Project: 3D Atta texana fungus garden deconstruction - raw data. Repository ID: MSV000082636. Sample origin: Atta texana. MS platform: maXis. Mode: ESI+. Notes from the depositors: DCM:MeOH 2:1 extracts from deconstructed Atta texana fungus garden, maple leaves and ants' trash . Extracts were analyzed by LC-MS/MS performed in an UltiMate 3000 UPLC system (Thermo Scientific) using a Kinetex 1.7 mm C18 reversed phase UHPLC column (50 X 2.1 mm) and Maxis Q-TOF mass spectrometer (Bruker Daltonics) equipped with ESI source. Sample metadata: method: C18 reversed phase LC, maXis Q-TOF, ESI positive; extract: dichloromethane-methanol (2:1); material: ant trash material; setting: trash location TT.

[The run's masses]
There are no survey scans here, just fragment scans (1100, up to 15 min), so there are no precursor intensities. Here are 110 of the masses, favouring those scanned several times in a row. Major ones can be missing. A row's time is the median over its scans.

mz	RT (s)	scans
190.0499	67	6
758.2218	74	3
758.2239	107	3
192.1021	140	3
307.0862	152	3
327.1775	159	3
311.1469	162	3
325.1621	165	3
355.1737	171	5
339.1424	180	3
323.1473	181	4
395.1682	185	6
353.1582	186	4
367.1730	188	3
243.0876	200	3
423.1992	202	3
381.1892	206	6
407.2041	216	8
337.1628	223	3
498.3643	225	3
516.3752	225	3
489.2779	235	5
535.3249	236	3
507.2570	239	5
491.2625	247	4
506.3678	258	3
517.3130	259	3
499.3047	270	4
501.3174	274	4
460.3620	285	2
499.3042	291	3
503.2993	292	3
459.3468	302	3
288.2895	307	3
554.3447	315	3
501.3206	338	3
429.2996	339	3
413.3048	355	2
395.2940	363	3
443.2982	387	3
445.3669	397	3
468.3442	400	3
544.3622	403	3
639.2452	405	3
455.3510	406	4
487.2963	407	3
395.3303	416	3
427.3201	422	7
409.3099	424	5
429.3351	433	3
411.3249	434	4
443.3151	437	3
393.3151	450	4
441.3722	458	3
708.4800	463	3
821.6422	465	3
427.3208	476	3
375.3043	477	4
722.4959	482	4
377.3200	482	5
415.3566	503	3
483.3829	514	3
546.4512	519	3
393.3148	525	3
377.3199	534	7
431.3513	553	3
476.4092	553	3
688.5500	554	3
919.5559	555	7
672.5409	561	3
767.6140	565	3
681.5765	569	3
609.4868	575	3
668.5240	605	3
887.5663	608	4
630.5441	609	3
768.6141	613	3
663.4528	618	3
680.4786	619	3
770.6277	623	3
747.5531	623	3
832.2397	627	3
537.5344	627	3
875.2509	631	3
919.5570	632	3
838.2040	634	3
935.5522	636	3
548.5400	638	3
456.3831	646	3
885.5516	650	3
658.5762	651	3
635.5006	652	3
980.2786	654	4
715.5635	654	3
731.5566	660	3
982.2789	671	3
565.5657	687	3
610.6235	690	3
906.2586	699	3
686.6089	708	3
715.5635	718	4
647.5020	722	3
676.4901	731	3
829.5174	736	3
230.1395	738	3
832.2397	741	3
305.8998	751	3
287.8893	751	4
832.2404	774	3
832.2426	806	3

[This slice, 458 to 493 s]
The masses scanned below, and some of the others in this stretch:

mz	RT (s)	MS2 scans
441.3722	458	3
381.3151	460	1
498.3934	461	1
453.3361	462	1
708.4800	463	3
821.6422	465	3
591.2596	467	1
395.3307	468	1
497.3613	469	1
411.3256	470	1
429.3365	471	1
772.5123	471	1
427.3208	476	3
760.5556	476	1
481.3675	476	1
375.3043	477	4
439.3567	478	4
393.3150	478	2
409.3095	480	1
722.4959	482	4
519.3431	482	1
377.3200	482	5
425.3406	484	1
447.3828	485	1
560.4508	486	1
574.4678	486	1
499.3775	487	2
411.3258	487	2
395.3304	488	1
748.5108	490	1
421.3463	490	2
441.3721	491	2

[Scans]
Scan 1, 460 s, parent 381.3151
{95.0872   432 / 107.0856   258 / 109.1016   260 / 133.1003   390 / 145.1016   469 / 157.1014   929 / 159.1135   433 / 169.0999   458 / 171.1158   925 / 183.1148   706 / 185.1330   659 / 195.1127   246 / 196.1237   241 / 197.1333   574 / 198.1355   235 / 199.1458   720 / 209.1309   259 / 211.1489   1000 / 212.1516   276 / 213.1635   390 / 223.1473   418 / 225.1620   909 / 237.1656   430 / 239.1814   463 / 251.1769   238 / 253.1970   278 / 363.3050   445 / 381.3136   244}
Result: Ion formula probably C27H41O+.

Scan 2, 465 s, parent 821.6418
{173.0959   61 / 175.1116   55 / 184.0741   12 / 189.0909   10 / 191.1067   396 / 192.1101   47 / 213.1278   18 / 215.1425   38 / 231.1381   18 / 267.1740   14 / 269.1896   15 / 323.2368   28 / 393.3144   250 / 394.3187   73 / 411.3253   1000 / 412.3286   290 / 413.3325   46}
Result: Composition C56H85O4+; not identified further. This scan alone may not settle the call. Estimated probability 0.96.
Annotated peaks: 411.3253: C28H43O2+; 393.3144: C28H41O+; 191.1067: C12H15O2+; 175.1116: C12H15O+; 173.0959: C12H13O+

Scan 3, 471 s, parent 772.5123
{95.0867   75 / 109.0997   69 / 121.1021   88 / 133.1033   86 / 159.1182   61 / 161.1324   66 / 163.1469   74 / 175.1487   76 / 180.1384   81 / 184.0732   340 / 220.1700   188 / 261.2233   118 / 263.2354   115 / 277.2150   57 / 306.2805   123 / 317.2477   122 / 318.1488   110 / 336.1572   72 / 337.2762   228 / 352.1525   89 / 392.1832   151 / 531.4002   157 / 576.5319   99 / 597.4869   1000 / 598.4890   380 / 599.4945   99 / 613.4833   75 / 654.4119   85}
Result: Ion formula probably C41H75NO10P+. Estimated probability 0.86.
Annotated peaks: 654.4119: C35H61NO8P+; 613.4833: C39H65O5+; 576.5319: C37H70NO3+; 337.2762: C24H35N+•; 336.1572: C14H27NO6P+; 318.1488: C21H20NO2+; 317.2477: C21H33O2+; 306.2805: C20H36NO+; 277.2150: C18H29O2+; 263.2354: C18H31O+; 220.1700: C14H22NO+; 184.0732: C5H15NO4P+; 180.1384: C11H18NO+; 175.1487: C13H19+; 161.1324: C12H17+; 121.1021: C9H13+

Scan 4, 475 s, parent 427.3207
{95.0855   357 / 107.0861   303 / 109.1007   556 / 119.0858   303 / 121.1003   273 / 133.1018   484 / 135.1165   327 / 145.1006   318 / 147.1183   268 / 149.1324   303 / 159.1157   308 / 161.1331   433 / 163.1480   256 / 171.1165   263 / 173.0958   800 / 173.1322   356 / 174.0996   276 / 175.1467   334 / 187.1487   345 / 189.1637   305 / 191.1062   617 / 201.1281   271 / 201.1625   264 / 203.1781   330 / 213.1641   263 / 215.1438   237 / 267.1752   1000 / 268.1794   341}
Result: Composition C28H43O3+; not identified further. Estimated probability 0.97.
Annotated peaks: 267.1752: C19H23O+; 215.1438: C15H19O+; 213.1641: C16H21+; 201.1281: C14H17O+; 191.1062: C12H15O2+; 189.1637: C14H21+; 187.1487: C14H19+; 173.1322: C13H17+; 173.0958: C12H13O+; 171.1165: C13H15+; 163.1480: C12H19+; 161.1331: C12H17+; 159.1157: C12H15+; 149.1324: C11H17+; 145.1006: C11H13+; 135.1165: C10H15+; 133.1018: C10H13+; 121.1003: C9H13+; 119.0858: C9H11+; 109.1007: C8H13+; 107.0861: C8H11+; 95.0855: C7H11+

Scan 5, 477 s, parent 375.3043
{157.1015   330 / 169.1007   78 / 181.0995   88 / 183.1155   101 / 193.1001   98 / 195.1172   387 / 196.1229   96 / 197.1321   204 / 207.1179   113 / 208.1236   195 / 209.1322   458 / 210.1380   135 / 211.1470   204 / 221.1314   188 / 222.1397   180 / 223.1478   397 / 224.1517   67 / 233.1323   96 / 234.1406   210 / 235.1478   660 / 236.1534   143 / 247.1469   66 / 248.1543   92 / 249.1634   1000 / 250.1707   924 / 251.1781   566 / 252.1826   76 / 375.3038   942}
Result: Ion formula probably C28H39+. This scan alone may not settle the call. Estimated probability 0.76.
Annotated peaks: 375.3038: C28H39+ precursor; 251.1781: C19H23+; 250.1707: C19H22+•; 249.1634: C19H21+; 247.1469: C19H19+; 235.1478: C18H19+; 234.1406: C18H18+•; 233.1323: C18H17+; 223.1478: C17H19+; 222.1397: C17H18+•; 221.1314: C17H17+; 211.1470: C16H19+; 209.1322: C16H17+; 208.1236: C16H16+•; 197.1321: C15H17+; 195.1172: C15H15+; 193.1001: C15H13+; 169.1007: C13H13+; 157.1015: C12H13+

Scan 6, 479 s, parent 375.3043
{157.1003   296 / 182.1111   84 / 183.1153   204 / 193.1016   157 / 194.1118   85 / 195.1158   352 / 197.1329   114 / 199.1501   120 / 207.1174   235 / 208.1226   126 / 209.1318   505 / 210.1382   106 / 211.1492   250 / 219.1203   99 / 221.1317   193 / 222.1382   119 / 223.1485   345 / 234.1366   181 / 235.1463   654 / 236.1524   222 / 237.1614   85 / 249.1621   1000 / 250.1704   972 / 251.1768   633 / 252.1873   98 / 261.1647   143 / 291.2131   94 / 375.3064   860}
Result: Ion formula probably C28H39+. This scan alone may not settle the call.

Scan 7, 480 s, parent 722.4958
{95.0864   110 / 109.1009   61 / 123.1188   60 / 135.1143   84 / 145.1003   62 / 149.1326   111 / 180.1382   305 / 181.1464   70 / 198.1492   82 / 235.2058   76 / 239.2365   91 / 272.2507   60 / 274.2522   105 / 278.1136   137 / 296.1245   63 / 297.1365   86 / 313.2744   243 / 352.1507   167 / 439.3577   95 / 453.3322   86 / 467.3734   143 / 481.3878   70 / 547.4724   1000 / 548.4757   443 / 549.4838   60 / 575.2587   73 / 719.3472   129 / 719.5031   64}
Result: A weak lead: PS 31:0, C37H72NO10P, [M+H]+. This scan alone may not settle the call. Estimated probability 0.69.
Annotated peaks: 547.4724: C35H63O4+; 481.3878: C29H53O5+; 467.3734: C28H51O5+; 453.3322: C23H50O6P+; 352.1507: C14H27NO7P+; 313.2744: C19H37O3+; 296.1245: C11H23NO6P+; 278.1136: C11H21NO5P+; 274.2522: C19H32N+; 239.2365: C16H31O+; 235.2058: C16H27O+; 198.1492: C11H20NO2+; 180.1382: C11H18NO+; 149.1326: C11H17+; 145.1003: C11H13+; 109.1009: C8H13+; 95.0864: C7H11+

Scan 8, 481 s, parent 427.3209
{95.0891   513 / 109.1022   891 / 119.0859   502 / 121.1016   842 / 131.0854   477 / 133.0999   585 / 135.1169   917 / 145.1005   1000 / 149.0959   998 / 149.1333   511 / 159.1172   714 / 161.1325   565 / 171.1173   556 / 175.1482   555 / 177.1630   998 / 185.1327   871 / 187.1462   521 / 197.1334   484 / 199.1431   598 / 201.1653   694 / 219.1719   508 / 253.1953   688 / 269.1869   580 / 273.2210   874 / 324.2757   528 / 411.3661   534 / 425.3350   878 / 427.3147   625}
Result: Ion formula probably C28H43O3+.

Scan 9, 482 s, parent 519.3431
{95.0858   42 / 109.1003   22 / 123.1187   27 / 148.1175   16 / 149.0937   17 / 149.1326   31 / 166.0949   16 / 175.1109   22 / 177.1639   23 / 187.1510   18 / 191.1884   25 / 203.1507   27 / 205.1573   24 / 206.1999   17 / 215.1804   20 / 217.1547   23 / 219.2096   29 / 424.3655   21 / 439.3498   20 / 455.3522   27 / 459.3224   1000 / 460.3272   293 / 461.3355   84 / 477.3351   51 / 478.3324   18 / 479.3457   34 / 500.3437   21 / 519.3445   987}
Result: Composition C32H48NaO4+; not identified further. Another ion of the same compound would help confirm this. Estimated probability 0.95.
Annotated peaks: 519.3445: C32H48NaO4+ precursor; 459.3224: C30H44NaO2+; 95.0858: C7H11+

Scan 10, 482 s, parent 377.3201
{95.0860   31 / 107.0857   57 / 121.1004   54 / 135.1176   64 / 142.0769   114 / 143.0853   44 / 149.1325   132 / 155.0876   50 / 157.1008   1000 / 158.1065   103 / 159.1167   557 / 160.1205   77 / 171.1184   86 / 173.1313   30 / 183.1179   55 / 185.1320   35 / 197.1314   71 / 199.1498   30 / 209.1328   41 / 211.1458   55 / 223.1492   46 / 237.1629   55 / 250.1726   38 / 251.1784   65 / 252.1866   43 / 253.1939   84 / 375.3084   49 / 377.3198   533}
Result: Ion formula probably C28H41+. Estimated probability 0.75.
Annotated peaks: 377.3198: C28H41+ precursor; 253.1939: C19H25+; 251.1784: C19H23+; 237.1629: C18H21+; 209.1328: C16H17+; 197.1314: C15H17+; 159.1167: C12H15+; 157.1008: C12H13+; 149.1325: C11H17+; 143.0853: C11H11+; 142.0769: C11H10+•; 135.1176: C10H15+; 121.1004: C9H13+; 107.0857: C8H11+

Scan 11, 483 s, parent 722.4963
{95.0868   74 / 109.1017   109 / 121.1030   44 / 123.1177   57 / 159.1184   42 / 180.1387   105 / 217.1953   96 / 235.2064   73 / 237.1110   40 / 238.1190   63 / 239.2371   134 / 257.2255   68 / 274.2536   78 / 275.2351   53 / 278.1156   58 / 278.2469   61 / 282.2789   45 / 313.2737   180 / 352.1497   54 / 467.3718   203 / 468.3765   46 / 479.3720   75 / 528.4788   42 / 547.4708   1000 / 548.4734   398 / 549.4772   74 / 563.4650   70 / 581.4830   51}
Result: A weak lead: PS 31:0, C37H72NO10P, [M+H]+. This scan alone may not settle the call. Estimated probability 0.69.
Annotated peaks: 563.4650: C35H63O5+; 547.4708: C35H63O4+; 528.4788: C35H62NO2+; 479.3720: C29H51O5+; 467.3718: C28H51O5+; 313.2737: C19H37O3+; 282.2789: C18H36NO+; 278.2469: C18H32NO+; 278.1156: C11H21NO5P+; 274.2536: C19H32N+; 257.2255: C19H29+; 239.2371: C16H31O+; 238.1190: C9H21NO4P+; 235.2064: C16H27O+; 217.1953: C16H25+; 180.1387: C11H18NO+; 109.1017: C8H13+

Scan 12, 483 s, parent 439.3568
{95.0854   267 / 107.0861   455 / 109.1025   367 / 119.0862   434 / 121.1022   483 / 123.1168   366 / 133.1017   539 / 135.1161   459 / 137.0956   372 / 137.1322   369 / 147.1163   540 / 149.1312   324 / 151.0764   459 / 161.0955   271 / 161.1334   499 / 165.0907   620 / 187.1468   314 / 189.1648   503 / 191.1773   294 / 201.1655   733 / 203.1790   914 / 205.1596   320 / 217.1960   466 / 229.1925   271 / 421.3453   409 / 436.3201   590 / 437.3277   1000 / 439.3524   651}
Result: Mass differences fit H2O to 421.3453. Fragments with one fitting formula: 147.1163 C11H15+, 137.1322 C10H17+, 135.1161 C10H15+, 133.1017 C10H13+, 123.1168 C9H15+, 119.0862 C9H11+, 107.0861 C8H11+, 95.0854 C7H11+.

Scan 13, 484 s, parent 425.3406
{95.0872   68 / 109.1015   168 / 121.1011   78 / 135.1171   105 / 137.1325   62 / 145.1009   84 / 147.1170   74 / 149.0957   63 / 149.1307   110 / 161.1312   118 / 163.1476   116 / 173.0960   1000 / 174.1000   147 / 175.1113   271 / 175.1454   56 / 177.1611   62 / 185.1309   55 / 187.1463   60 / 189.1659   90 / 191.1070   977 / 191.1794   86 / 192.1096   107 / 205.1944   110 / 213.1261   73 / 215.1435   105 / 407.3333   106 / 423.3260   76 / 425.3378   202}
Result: Composition C29H45O2+; not identified further. Estimated probability 0.99. Class: Steroids and steroid derivatives.
Annotated peaks: 425.3378: C29H45O2+ precursor; 215.1435: C15H19O+; 205.1944: C15H25+; 191.1794: C14H23+; 191.1070: C12H15O2+; 175.1113: C12H15O+; 173.0960: C12H13O+; 163.1476: C12H19+; 149.0957: C10H13O+; 147.1170: C11H15+; 145.1009: C11H13+; 137.1325: C10H17+; 135.1171: C10H15+; 121.1011: C9H13+; 109.1015: C8H13+

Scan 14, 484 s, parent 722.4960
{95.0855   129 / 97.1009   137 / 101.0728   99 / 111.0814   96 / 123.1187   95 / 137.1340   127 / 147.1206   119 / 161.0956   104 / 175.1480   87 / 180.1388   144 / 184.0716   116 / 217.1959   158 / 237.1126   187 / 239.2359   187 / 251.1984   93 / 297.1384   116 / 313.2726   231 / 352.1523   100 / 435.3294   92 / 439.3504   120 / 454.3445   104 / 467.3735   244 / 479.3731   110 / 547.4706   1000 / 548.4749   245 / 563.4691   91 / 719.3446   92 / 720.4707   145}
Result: Ion formula probably C37H73NO10P+.
Annotated peaks: 563.4691: C35H63O5+; 547.4706: C35H63O4+; 479.3731: C29H51O5+; 467.3735: C28H51O5+; 454.3445: C26H49NO3P+; 435.3294: C23H47O7+; 313.2726: C19H37O3+; 239.2359: C16H31O+; 237.1126: C13H17O4+; 217.1959: C16H25+; 180.1388: C11H18NO+; 175.1480: C13H19+; 161.0956: C11H13O+; 97.1009: C7H13+; 95.0855: C7H11+

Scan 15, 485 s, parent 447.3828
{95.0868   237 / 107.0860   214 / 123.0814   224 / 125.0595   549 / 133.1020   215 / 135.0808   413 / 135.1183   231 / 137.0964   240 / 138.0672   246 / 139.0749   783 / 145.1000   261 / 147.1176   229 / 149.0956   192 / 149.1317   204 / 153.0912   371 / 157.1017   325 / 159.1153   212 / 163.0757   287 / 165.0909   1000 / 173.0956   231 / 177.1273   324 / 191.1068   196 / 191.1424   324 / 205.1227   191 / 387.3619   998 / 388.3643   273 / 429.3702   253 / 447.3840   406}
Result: Composition C29H51O3+; not identified further. Estimated probability 1.00.
Annotated peaks: 447.3840: C29H51O3+ precursor; 429.3702: C29H49O2+; 387.3619: C27H47O+; 205.1227: C13H17O2+; 191.1424: C13H19O+; 191.1068: C12H15O2+; 177.1273: C12H17O+; 173.0956: C12H13O+; 165.0909: C10H13O2+; 163.0757: C10H11O2+; 157.1017: C12H13+; 153.0912: C9H13O2+; 149.1317: C11H17+; 149.0956: C10H13O+; 147.1176: C11H15+; 139.0749: C8H11O2+; 138.0672: C8H10O2+•; 137.0964: C9H13O+; 135.0808: C9H11O+; 133.1020: C10H13+; 125.0595: C7H9O2+; 107.0860: C8H11+

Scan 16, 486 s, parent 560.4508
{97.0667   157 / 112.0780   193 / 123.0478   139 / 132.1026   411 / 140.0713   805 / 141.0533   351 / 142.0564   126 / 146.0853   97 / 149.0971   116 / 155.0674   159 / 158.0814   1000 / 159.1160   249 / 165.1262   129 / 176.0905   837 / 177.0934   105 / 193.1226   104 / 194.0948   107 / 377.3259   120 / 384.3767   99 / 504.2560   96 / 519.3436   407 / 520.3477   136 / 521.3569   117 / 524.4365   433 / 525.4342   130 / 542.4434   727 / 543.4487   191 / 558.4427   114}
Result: Ion formula probably C31H62NO7+.

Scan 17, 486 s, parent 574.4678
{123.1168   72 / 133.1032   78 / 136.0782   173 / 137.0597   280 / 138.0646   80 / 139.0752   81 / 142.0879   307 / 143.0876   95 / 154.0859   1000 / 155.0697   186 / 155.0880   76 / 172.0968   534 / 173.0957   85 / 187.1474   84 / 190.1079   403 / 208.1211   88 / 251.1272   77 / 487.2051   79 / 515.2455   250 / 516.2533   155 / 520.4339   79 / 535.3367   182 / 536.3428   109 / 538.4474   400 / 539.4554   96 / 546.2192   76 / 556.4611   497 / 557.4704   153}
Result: Ion formula probably C32H64NO7+. Estimated probability 0.80.
Annotated peaks: 538.4474: C32H60NO5+; 520.4339: C32H58NO4+; 251.1272: C14H19O4+; 190.1079: C8H16NO4+; 187.1474: C14H19+; 173.0957: C12H13O+; 172.0968: C8H14NO3+; 155.0697: C8H11O3+; 154.0859: C8H12NO2+; 139.0752: C8H11O2+; 137.0597: C8H9O2+; 123.1168: C9H15+

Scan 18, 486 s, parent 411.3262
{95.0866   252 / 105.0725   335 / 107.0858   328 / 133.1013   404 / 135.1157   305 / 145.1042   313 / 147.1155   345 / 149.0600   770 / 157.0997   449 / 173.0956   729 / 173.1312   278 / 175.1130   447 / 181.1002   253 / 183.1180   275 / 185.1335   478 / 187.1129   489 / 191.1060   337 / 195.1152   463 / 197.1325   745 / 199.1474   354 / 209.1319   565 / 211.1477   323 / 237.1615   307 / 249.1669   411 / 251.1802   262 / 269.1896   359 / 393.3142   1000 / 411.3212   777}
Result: Ranked ion formulas (unconfirmed): C28H43O2+, score 0.89. Assuming C28H43O2+: fragments: 393.3142 C28H41O+, 269.1896 C19H25O+, 251.1802 C19H23+, 211.1477 C16H19+, 209.1319 C16H17+, 199.1474 C15H19+, 197.1325 C15H17+, 191.1060 C12H15O2+, 181.1002 C14H13+, 173.0956 C12H13O+, 149.0600 C9H9O2+, 135.1157 C10H15+, 133.1013 C10H13+, 107.0858 C8H11+.

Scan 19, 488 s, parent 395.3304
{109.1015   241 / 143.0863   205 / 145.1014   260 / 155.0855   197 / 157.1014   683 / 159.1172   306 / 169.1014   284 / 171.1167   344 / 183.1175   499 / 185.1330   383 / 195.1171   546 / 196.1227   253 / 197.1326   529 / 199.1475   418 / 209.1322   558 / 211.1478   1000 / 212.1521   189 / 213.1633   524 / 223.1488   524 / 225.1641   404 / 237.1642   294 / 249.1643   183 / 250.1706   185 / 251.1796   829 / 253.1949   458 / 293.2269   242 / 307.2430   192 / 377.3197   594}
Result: Composition C28H43O+; not identified further. Estimated probability 1.00. Class: Steroids and steroid derivatives.
Annotated peaks: 377.3197: C28H41+; 307.2430: C23H31+; 293.2269: C22H29+; 253.1949: C19H25+; 251.1796: C19H23+; 250.1706: C19H22+•; 237.1642: C18H21+; 225.1641: C17H21+; 223.1488: C17H19+; 213.1633: C16H21+; 211.1478: C16H19+; 209.1322: C16H17+; 199.1475: C15H19+; 197.1326: C15H17+; 195.1171: C15H15+; 185.1330: C14H17+; 183.1175: C14H15+; 171.1167: C13H15+; 169.1014: C13H13+; 159.1172: C12H15+; 157.1014: C12H13+; 155.0855: C12H11+; 145.1014: C11H13+; 143.0863: C11H11+; 109.1015: C8H13+

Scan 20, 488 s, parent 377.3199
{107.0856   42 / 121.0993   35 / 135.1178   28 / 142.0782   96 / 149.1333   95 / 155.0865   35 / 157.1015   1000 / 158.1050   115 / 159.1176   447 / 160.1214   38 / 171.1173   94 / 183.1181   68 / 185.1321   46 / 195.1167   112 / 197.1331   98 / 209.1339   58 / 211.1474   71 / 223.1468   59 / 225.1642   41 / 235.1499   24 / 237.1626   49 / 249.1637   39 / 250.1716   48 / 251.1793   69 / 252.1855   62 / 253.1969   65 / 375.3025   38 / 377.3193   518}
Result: Ion formula probably C28H41+. Estimated probability 0.75.
Annotated peaks: 377.3193: C28H41+ precursor; 251.1793: C19H23+; 237.1626: C18H21+; 225.1642: C17H21+; 223.1468: C17H19+; 211.1474: C16H19+; 197.1331: C15H17+; 195.1167: C15H15+; 185.1321: C14H17+; 171.1173: C13H15+; 159.1176: C12H15+; 157.1015: C12H13+; 149.1333: C11H17+; 107.0856: C8H11+

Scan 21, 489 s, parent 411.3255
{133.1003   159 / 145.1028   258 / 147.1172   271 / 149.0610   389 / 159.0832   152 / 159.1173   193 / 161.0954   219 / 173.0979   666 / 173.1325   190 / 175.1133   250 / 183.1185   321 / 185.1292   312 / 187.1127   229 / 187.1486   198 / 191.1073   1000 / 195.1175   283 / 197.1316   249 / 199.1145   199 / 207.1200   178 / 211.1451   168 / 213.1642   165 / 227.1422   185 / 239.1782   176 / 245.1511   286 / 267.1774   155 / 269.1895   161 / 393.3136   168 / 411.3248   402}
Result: Ion formula probably C28H43O2+.

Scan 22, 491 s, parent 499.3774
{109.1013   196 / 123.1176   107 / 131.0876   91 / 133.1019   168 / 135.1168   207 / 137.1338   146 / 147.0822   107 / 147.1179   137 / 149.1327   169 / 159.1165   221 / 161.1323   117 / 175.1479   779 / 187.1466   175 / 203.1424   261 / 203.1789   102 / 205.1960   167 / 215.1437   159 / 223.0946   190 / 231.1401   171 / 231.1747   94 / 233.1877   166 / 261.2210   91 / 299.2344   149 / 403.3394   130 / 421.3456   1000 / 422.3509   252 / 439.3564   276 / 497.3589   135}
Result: Composition C32H51O4+; not identified further. Estimated probability 1.00.
Annotated peaks: 439.3564: C30H47O2+; 421.3456: C30H45O+; 261.2210: C18H29O+; 231.1747: C16H23O+; 215.1437: C15H19O+; 205.1960: C15H25+; 203.1789: C15H23+; 203.1424: C14H19O+; 175.1479: C13H19+; 161.1323: C12H17+; 159.1165: C12H15+; 149.1327: C11H17+; 135.1168: C10H15+; 133.1019: C10H13+; 123.1176: C9H15+; 109.1013: C8H13+

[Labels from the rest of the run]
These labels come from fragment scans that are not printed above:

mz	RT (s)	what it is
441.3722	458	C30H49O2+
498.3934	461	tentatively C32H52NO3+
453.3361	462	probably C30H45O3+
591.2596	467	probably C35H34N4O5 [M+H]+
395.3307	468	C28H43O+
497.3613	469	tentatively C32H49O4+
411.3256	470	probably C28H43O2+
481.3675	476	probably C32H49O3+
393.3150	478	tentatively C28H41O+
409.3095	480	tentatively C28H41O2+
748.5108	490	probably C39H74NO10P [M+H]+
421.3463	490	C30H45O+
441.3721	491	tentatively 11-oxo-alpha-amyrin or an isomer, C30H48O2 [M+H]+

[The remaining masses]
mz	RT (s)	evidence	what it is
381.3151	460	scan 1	tentatively C27H41O+
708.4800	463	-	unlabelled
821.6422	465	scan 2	probably C56H85O4+
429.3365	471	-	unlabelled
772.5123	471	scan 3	tentatively C41H75NO10P+
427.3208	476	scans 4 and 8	C28H43O3+
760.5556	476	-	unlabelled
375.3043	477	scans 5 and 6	tentatively C28H39+
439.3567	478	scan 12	unlabelled
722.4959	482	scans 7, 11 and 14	tentatively PS 31:0, C37H72NO10P [M+H]+
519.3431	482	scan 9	probably C32H48NaO4+
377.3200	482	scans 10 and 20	tentatively C28H41+
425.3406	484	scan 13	C29H45O2+
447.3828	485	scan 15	C29H51O3+
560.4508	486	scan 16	tentatively C31H62NO7+
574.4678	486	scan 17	tentatively C32H64NO7+
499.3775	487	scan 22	C32H51O4+
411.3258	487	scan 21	tentatively C28H43O2+
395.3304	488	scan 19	C28H43O+